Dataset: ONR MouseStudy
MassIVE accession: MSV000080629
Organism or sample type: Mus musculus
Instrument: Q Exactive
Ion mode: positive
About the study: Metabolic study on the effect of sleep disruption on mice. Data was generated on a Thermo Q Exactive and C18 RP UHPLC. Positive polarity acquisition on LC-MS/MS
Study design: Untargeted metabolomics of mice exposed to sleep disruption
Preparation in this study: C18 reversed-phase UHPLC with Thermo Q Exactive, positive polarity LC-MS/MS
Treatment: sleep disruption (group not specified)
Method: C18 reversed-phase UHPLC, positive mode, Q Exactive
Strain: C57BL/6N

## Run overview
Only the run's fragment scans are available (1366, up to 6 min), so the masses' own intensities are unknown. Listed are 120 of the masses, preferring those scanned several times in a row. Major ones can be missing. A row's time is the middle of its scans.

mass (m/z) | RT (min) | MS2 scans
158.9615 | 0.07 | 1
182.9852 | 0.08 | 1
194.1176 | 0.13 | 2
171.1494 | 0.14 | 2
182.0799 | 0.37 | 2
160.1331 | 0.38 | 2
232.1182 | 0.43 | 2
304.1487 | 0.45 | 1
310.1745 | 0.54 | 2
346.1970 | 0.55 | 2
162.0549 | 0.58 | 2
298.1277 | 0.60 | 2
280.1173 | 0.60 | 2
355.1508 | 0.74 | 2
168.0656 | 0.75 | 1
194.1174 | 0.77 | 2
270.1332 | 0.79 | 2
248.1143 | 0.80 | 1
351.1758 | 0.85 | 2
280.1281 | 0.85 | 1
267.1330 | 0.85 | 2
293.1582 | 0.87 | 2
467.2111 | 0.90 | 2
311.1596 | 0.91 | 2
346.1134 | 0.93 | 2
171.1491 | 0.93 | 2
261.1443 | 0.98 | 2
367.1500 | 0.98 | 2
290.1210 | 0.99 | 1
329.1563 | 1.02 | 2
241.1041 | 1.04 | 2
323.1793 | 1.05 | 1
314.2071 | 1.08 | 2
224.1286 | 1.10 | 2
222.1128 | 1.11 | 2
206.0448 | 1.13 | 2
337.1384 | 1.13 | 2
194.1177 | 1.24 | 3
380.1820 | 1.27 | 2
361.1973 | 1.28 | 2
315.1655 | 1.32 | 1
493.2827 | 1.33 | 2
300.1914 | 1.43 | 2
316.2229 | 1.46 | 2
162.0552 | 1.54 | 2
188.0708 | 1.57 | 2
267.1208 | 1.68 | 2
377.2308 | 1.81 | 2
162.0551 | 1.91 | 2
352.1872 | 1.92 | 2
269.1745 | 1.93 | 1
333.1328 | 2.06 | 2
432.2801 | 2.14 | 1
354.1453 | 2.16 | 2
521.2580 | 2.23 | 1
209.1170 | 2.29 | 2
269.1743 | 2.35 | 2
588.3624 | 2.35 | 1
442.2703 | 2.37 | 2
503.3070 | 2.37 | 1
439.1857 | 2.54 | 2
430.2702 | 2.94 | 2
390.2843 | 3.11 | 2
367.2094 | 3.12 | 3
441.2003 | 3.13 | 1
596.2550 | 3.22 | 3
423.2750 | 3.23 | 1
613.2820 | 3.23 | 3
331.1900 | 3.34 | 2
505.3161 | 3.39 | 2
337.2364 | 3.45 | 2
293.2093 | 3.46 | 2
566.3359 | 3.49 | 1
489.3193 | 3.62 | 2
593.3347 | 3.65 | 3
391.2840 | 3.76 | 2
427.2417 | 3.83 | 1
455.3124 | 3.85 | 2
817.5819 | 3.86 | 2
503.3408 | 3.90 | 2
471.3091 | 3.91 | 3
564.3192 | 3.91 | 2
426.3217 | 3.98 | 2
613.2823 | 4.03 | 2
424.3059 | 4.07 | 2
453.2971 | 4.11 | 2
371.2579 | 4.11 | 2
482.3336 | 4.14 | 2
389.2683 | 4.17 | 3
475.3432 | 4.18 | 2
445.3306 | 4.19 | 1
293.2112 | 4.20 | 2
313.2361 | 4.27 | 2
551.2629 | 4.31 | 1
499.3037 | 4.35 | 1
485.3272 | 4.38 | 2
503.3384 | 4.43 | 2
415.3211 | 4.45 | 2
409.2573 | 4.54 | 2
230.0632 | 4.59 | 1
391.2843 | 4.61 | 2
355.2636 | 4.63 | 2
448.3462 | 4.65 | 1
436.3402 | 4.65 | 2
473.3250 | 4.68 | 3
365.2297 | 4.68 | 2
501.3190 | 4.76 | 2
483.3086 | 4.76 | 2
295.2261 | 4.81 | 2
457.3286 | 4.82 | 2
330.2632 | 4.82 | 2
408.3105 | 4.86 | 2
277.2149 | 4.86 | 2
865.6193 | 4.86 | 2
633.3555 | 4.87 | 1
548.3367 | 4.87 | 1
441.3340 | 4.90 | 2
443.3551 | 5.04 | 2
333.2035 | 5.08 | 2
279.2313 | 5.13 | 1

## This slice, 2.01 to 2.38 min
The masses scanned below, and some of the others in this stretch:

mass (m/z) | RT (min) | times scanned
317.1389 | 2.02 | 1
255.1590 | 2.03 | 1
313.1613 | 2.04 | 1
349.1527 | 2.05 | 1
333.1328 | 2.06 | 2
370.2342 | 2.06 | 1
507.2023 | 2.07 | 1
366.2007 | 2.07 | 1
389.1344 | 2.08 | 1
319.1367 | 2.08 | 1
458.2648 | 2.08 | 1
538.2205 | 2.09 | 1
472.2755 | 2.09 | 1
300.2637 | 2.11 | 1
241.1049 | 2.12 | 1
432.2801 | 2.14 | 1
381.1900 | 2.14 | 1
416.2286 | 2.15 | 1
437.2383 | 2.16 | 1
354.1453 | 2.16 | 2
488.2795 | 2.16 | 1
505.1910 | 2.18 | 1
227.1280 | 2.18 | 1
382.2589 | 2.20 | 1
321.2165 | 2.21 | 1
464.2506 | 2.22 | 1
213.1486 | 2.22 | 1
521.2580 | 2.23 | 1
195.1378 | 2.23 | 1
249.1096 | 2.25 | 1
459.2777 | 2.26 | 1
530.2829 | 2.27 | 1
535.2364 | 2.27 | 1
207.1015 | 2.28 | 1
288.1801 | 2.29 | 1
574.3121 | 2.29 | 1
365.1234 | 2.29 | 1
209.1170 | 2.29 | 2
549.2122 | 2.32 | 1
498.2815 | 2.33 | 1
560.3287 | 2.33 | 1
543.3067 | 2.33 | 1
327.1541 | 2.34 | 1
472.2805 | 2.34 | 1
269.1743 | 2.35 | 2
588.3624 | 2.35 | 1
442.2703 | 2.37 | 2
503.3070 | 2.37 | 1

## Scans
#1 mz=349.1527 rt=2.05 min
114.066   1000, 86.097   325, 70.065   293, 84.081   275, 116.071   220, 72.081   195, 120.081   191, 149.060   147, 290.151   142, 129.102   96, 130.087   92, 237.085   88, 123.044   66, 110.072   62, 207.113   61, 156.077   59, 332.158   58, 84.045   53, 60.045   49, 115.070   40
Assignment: Small ions: 130.087 C6H12NO2+, 123.044 C7H7O2+, 120.081 C8H10N+, 116.071 C5H10NO2+, 86.097 C5H12N+, 84.081 C5H10N+, 84.045 C4H6NO+, 72.081 C4H10N+, 70.065 C4H8N+. Often a marker: 120.081 (phenylalanine immonium), 86.097 (leucine or isoleucine immonium), 84.081 (lysine or pipecolate immonium); isomers are possible. Formula: undetermined. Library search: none.

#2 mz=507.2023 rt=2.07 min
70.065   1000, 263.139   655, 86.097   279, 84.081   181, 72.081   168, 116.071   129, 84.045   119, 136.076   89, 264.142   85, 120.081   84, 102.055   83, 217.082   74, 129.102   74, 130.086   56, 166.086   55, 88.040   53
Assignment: Small ions: 136.076 C8H10NO+, 129.102 C6H13N2O+, 120.081 C8H10N+, 116.071 C5H10NO2+, 102.055 C4H8NO2+, 88.040 C3H6NO2+, 86.097 C5H12N+, 84.081 C5H10N+, 84.045 C4H6NO+, 72.081 C4H10N+, 70.065 C4H8N+. Often a marker: 86.097 (leucine or isoleucine immonium), 84.081 (lysine or pipecolate immonium), 70.065 (proline immonium); isomers are possible. Formula: undetermined. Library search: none.

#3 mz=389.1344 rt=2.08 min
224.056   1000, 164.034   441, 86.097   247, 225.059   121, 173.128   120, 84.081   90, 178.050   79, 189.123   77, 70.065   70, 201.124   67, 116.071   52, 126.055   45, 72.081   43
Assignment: Ion C19H21N2O7+, likely [M+H]+ of C19H20N2O7; structure open. Likely class: Carboxylic acids and derivatives.
Fragment ions: 70.065 C4H8N+; 72.081 C4H10N+; 84.081 C5H10N+; 86.097 C5H12N+; 116.071 C5H10NO2+; 126.055 C6H8NO2+; 164.034 C8H6NO3+; 178.050 C9H8NO3+; 224.056 C10H10NO5+

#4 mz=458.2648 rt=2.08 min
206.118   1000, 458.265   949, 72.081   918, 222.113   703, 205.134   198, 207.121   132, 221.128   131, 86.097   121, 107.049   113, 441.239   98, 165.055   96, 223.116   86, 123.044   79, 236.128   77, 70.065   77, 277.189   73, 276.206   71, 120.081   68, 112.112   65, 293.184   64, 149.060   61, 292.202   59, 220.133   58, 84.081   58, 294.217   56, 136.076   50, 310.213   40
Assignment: Ion C25H36N3O5+, likely [M+H]+ of C25H35N3O5; structure open.
Fragment ions: 70.065 C4H8N+; 72.081 C4H10N+; 84.081 C5H10N+; 86.097 C5H12N+; 107.049 C7H7O+; 112.112 C7H14N+; 120.081 C8H10N+; 123.044 C7H7O2+; 136.076 C8H10NO+; 149.060 C9H9O2+; 165.055 C9H9O3+; 205.134 C12H17N2O+; 206.118 C12H16NO2+; 220.133 C13H18NO2+; 221.128 C12H17N2O2+; 222.113 C12H16NO3+; 236.128 C13H18NO3+; 276.206 C16H26N3O+; 292.202 C16H26N3O2+; 294.217 C16H28N3O2+; 310.213 C16H28N3O3+; 441.239 C25H33N2O5+ loss of NH3; 458.265 C25H36N3O5+ (precursor)
Candidates for C25H35N3O5 [M+H]+, with the chance of each: NCCCCN(CCCNC(=O)CCc1ccc(O)cc1)C(=O)CCc1ccc(O)c(O)c1 (in silico) (10%); NCCCCN(CCCNC(=O)CCc1ccc(O)c(O)c1)C(=O)CCc1ccc(O)cc1 (in silico) (6%); something else (84%)

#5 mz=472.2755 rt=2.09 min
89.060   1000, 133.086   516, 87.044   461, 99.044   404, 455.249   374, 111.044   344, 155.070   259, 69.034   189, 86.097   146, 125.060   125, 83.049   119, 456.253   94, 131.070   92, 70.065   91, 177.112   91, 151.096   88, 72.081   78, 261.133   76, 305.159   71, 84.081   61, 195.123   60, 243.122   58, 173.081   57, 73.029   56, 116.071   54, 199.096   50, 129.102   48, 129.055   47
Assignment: Ion C20H42NO11+, likely [M+NH4]+ of C20H38O11; structure open.
Fragment ions: 69.034 C4H5O+; 73.029 C3H5O2+; 83.049 C5H7O+; 87.044 C4H7O2+; 89.060 C4H9O2+; 99.044 C5H7O2+; 111.044 C6H7O2+; 125.060 C7H9O2+; 129.055 C6H9O3+; 131.070 C6H11O3+; 151.096 C6H15O4+; 155.070 C8H11O3+; 173.081 C8H13O4+; 177.112 C8H17O4+; 195.123 C8H19O5+; 199.096 C10H15O4+; 243.122 C12H19O5+; 455.249 C20H39O11+ loss of NH3
Candidates for C20H38O11 [M+NH4]+, with the chance of each: OCCOCCOCCOCCOC1COC2C(OCCOCCOCCO)COC12 (in silico) (12%); OCCOCCOCCOCCOC=COC=COCCOCCOCCOCCO (in silico) (3%); something else (85%)

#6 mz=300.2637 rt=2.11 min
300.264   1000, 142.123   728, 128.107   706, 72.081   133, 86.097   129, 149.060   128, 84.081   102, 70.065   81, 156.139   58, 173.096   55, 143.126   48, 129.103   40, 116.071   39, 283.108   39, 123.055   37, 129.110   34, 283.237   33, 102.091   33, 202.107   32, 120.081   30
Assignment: Level 4: C16H33N3O2 | [M+H]+.
Fragment ions: 70.065 C4H8N+; 72.081 C4H10N+; 84.081 C5H10N+; 86.097 C5H12N+; 102.091 C5H12NO+; 116.071 C5H10NO2+; 120.081 C8H10N+; 123.055 C6H7N2O+; 128.107 C7H14NO+; 129.103 C6H13N2O+; 142.123 C8H16NO+; 149.060 C9H9O2+; 156.139 C9H18NO+; 283.237 C16H31N2O2+ loss of NH3; 300.264 C16H34N3O2+ (precursor)

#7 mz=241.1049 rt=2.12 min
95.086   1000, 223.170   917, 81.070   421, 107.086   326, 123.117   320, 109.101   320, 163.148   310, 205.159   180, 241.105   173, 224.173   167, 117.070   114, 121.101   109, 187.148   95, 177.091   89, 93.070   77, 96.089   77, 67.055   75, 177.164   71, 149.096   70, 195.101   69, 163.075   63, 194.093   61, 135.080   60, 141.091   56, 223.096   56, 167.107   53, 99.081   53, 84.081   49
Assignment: Ion formula C10H18NaO5+; adduct and structure open. This ion alone may not settle the call.
Fragment ions: 67.055 C5H7+; 81.070 C6H9+; 93.070 C7H9+; 95.086 C7H11+; 99.081 C6H11O+; 107.086 C8H11+; 109.101 C8H13+; 117.070 C9H9+; 123.117 C9H15+; 135.080 C9H11O+; 141.091 C8H13O2+; 149.096 C10H13O+; 163.075 C10H11O2+; 167.107 C10H15O2+; 241.105 C10H18NaO5+ (precursor)

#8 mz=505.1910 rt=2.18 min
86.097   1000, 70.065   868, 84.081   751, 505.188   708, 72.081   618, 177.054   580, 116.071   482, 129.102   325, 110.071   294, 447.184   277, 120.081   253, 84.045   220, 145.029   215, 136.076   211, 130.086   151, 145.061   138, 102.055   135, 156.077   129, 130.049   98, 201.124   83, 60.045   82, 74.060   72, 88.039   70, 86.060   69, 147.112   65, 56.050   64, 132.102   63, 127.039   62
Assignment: Small ions: 147.112 C6H15N2O2+, 136.076 C8H10NO+, 132.102 C6H14NO2+, 130.086 C6H12NO2+, 130.049 C5H8NO3+, 120.081 C8H10N+, 116.071 C5H10NO2+, 110.071 C5H8N3+, 102.055 C4H8NO2+, 88.039 C3H6NO2+, 86.097 C5H12N+, 86.060 C4H8NO+, 84.081 C5H10N+, 84.045 C4H6NO+, 74.060 C3H8NO+, 72.081 C4H10N+, 70.065 C4H8N+, 60.045 C2H6NO+, 56.050 C3H6N+. Often a marker: 136.076 (tyrosine immonium), 120.081 (phenylalanine immonium), 110.071 (histidine immonium); isomers are possible. Formula: undetermined. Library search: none.

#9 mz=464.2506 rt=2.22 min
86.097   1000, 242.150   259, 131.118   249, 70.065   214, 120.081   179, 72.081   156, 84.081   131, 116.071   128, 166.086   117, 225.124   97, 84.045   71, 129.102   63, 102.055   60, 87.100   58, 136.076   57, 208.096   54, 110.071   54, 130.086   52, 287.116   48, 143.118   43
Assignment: Ion C22H34N5O6+, likely [M+H]+ of C22H33N5O6; structure open. Likely class: Polypeptides.
Fragment ions: 70.065 C4H8N+; 72.081 C4H10N+; 84.045 C4H6NO+; 84.081 C5H10N+; 86.097 C5H12N+; 102.055 C4H8NO2+; 110.071 C5H8N3+; 116.071 C5H10NO2+; 120.081 C8H10N+; 129.102 C6H13N2O+; 130.086 C6H12NO2+; 131.118 C6H15N2O+; 136.076 C8H10NO+; 143.118 C7H15N2O+; 166.086 C9H12NO2+; 208.096 C11H14NO3+; 225.124 C11H17N2O3+; 242.150 C11H20N3O3+; 287.116 C19H15N2O+
Candidates for C22H33N5O6 [M+H]+, with the chance of each: CC(C)CC(N)C(=O)NC(CCC(N)=O)C(=O)NCC(=O)NC(Cc1ccccc1)C(=O)O (in silico) (13%); CCC(C)C(N)C(=O)NC(CCC(N)=O)C(=O)NCC(=O)NC(Cc1ccccc1)C(=O)O (in silico) (4%); something else (83%)

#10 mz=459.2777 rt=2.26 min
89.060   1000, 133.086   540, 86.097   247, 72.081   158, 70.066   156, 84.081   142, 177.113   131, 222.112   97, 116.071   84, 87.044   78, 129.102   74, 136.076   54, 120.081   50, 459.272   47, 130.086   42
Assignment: Small ions: 136.076 C8H10NO+, 129.102 C6H13N2O+, 120.081 C8H10N+, 116.071 C5H10NO2+, 89.060 C4H9O2+, 87.044 C4H7O2+, 86.097 C5H12N+, 84.081 C5H10N+, 72.081 C4H10N+, 70.066 C4H8N+. Often a marker: 89.060 (polyethylene glycol unit), 86.097 (leucine or isoleucine immonium), 70.066 (proline immonium); isomers are possible. Formula: undetermined. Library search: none.

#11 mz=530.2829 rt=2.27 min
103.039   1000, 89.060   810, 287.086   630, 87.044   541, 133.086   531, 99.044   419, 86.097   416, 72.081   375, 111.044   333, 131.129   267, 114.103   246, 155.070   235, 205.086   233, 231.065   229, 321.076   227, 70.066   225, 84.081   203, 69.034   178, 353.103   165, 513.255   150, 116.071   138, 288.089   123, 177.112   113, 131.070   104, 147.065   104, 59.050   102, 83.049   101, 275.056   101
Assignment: Neutral losses: NH3 to 513.255. Small ions: 131.129 C5H15N4+, 116.071 C5H10NO2+, 111.044 C6H7O2+, 103.039 C4H7O3+, 99.044 C5H7O2+, 89.060 C4H9O2+, 87.044 C4H7O2+, 86.097 C5H12N+, 84.081 C5H10N+, 83.049 C5H7O+, 72.081 C4H10N+, 70.066 C4H8N+, 69.034 C4H5O+, 59.050 C3H7O+. Often a marker: 89.060 (polyethylene glycol unit), 86.097 (leucine or isoleucine immonium), 84.081 (lysine or pipecolate immonium); isomers are possible. Formula candidates: C26H41N3NaO7+, score 0.12. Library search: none.

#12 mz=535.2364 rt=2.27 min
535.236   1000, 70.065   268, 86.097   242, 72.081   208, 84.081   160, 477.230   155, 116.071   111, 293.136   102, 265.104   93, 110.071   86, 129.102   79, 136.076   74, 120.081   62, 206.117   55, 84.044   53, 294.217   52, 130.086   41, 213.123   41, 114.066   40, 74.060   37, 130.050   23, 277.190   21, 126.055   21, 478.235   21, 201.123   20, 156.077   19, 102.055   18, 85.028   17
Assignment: Small ions: 136.076 C8H10NO+, 130.086 C6H12NO2+, 130.050 C5H8NO3+, 129.102 C6H13N2O+, 126.055 C6H8NO2+, 120.081 C8H10N+, 116.071 C5H10NO2+, 114.066 C4H8N3O+, 102.055 C4H8NO2+, 86.097 C5H12N+, 85.028 C4H5O2+, 84.081 C5H10N+, 84.044 C4H6NO+, 74.060 C3H8NO+, 72.081 C4H10N+, 70.065 C4H8N+. Often a marker: 136.076 (tyrosine immonium), 120.081 (phenylalanine immonium), 86.097 (leucine or isoleucine immonium); isomers are possible. Formula: undetermined. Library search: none.

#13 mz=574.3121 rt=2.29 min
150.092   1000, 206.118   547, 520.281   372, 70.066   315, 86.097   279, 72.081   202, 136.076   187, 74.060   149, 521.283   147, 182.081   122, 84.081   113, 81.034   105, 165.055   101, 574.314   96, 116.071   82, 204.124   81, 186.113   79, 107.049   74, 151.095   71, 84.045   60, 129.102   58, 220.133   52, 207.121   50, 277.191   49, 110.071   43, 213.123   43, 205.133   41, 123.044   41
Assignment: Neutral losses: 3 H2O to 520.281. Small ions: 150.092 C9H12NO+, 136.076 C8H10NO+, 129.102 C6H13N2O+, 116.071 C5H10NO2+, 86.097 C5H12N+, 84.081 C5H10N+, 84.045 C4H6NO+, 81.034 C5H5O+, 74.060 C3H8NO+, 72.081 C4H10N+, 70.066 C4H8N+. Often a marker: 136.076 (tyrosine immonium), 86.097 (leucine or isoleucine immonium), 70.066 (proline immonium); isomers are possible. Formula candidates: C30H44N3O8+, score 0.09. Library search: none.

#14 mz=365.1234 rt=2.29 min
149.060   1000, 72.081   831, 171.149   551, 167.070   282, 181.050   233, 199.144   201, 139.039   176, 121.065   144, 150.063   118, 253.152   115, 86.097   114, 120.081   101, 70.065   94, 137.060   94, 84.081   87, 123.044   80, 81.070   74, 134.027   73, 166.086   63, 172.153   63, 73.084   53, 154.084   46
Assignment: Small ions: 171.149 C9H19N2O+, 139.039 C7H7O3+, 121.065 C8H9O+, 120.081 C8H10N+, 86.097 C5H12N+, 84.081 C5H10N+, 81.070 C6H9+, 72.081 C4H10N+, 70.065 C4H8N+. Formula: undetermined. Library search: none.

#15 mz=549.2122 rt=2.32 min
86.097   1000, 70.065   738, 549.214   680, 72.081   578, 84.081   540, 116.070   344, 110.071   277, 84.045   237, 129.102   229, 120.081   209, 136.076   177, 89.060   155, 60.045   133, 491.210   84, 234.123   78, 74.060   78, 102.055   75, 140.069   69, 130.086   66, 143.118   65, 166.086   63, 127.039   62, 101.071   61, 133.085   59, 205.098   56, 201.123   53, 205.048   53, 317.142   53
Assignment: Small ions: 136.076 C8H10NO+, 130.086 C6H12NO2+, 129.102 C6H13N2O+, 127.039 C6H7O3+, 120.081 C8H10N+, 116.070 C5H10NO2+, 102.055 C4H8NO2+, 101.071 C4H9N2O+, 89.060 C4H9O2+, 86.097 C5H12N+, 84.081 C5H10N+, 84.045 C4H6NO+, 74.060 C3H8NO+, 72.081 C4H10N+, 70.065 C4H8N+, 60.045 C2H6NO+. Often a marker: 136.076 (tyrosine immonium), 120.081 (phenylalanine immonium), 89.060 (polyethylene glycol unit); isomers are possible. Formula: undetermined. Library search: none.

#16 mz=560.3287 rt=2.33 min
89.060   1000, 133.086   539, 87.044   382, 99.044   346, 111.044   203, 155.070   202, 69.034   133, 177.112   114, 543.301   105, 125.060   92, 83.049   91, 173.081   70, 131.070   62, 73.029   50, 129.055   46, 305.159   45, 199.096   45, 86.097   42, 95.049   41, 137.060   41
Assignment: Ion C24H50NO13+, likely [M+NH4]+ of C24H46O13; structure open.
Fragment ions: 69.034 C4H5O+; 73.029 C3H5O2+; 83.049 C5H7O+; 87.044 C4H7O2+; 89.060 C4H9O2+; 95.049 C6H7O+; 99.044 C5H7O2+; 111.044 C6H7O2+; 125.060 C7H9O2+; 129.055 C6H9O3+; 131.070 C6H11O3+; 137.060 C8H9O2+; 155.070 C8H11O3+; 173.081 C8H13O4+; 177.112 C8H17O4+; 199.096 C10H15O4+; 305.159 C14H25O7+; 543.301 C24H47O13+ loss of NH3

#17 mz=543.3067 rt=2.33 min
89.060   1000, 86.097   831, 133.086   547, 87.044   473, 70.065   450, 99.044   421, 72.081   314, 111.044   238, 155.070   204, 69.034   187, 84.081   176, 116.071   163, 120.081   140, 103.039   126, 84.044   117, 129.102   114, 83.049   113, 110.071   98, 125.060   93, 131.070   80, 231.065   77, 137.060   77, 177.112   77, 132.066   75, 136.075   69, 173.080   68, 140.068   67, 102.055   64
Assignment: Small ions: 132.066 C5H10NO3+, 125.060 C7H9O2+, 120.081 C8H10N+, 116.071 C5H10NO2+, 103.039 C4H7O3+, 102.055 C4H8NO2+, 99.044 C5H7O2+, 89.060 C4H9O2+, 87.044 C4H7O2+, 86.097 C5H12N+, 84.081 C5H10N+, 84.044 C4H6NO+, 83.049 C5H7O+, 72.081 C4H10N+, 70.065 C4H8N+, 69.034 C4H5O+. Often a marker: 89.060 (polyethylene glycol unit), 86.097 (leucine or isoleucine immonium), 84.081 (lysine or pipecolate immonium); isomers are possible. Formula candidates: C30H43N2O7+, score 0.31. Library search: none.

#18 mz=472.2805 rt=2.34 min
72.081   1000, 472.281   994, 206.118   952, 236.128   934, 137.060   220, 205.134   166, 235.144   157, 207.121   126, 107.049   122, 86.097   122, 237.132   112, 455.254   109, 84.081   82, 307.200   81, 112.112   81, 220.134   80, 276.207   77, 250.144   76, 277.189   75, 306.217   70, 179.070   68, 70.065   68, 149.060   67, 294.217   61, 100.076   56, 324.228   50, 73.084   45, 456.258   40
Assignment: Ion C26H38N3O5+, likely [M+H]+ of C26H37N3O5; structure open.
Fragment ions: 70.065 C4H8N+; 72.081 C4H10N+; 84.081 C5H10N+; 86.097 C5H12N+; 100.076 C5H10NO+; 107.049 C7H7O+; 112.112 C7H14N+; 137.060 C8H9O2+; 149.060 C9H9O2+; 179.070 C10H11O3+; 205.134 C12H17N2O+; 206.118 C12H16NO2+; 220.134 C13H18NO2+; 235.144 C13H19N2O2+; 236.128 C13H18NO3+; 250.144 C14H20NO3+; 276.207 C16H26N3O+; 294.217 C16H28N3O2+; 306.217 C17H28N3O2+; 324.228 C17H30N3O3+; 455.254 C26H35N2O5+ loss of NH3; 472.281 C26H38N3O5+ (precursor)
Candidates for C26H37N3O5 [M+H]+, with the chance of each: COc1cc(CCC(=O)NCCCN(CCCCN)C(=O)CCc2ccc(O)cc2)ccc1O (in silico) (12%); COc1cc(CCC(=O)N(CCCCN)CCCNC(=O)CCc2ccc(O)cc2)ccc1O (in silico) (5%); something else (83%)

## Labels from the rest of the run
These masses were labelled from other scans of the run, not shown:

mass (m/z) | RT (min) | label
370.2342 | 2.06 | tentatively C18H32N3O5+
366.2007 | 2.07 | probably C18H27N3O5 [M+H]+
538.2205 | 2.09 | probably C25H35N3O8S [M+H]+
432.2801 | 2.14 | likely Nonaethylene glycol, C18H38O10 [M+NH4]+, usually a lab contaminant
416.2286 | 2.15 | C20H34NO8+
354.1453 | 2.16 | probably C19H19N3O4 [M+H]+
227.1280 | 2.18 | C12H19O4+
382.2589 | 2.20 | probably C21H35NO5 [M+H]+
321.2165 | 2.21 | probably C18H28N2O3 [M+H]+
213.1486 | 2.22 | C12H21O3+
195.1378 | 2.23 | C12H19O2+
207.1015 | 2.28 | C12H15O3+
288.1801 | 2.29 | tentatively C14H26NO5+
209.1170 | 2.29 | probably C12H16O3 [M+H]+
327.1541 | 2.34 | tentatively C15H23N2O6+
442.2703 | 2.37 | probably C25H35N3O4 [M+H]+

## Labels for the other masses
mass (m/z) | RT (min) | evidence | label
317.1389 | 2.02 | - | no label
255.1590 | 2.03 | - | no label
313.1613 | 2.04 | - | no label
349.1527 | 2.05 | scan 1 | no label
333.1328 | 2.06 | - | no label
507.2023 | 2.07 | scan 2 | no label
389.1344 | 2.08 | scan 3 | probably C19H20N2O7 [M+H]+
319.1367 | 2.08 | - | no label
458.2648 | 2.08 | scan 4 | probably C25H35N3O5 [M+H]+
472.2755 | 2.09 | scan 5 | probably C20H38O11 [M+NH4]+, in a PEG-type series, so probably a contaminant
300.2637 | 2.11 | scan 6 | probably C16H33N3O2 [M+H]+
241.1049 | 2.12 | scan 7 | probably C10H18NaO5+
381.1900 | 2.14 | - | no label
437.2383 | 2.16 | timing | probably [M+H-H2O]+ of the molecule that gives 472.2755 (C20H38O11), in a PEG-type series, so probably a contaminant
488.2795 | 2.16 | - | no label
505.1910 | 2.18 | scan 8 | no label
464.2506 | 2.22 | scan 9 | probably C22H33N5O6 [M+H]+
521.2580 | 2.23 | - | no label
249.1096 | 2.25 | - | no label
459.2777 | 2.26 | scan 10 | no label
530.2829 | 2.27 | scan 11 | no label
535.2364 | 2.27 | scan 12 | no label
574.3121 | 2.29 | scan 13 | no label
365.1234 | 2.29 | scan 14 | no label
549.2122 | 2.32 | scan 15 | no label
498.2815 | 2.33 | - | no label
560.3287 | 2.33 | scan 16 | probably C24H46O13 [M+NH4]+, in a PEG-type series, so probably a contaminant
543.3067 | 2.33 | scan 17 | no label
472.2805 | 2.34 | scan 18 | probably C26H37N3O5 [M+H]+
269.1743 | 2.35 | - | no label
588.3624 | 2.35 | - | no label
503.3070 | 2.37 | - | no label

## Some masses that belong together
- At 2.09 min, 2 masses probably come from one molecule, C20H38O11, in a PEG-type series, so probably a contaminant: 472.2755 [M+NH4]+ and 437.2383 [M+H-H2O]+.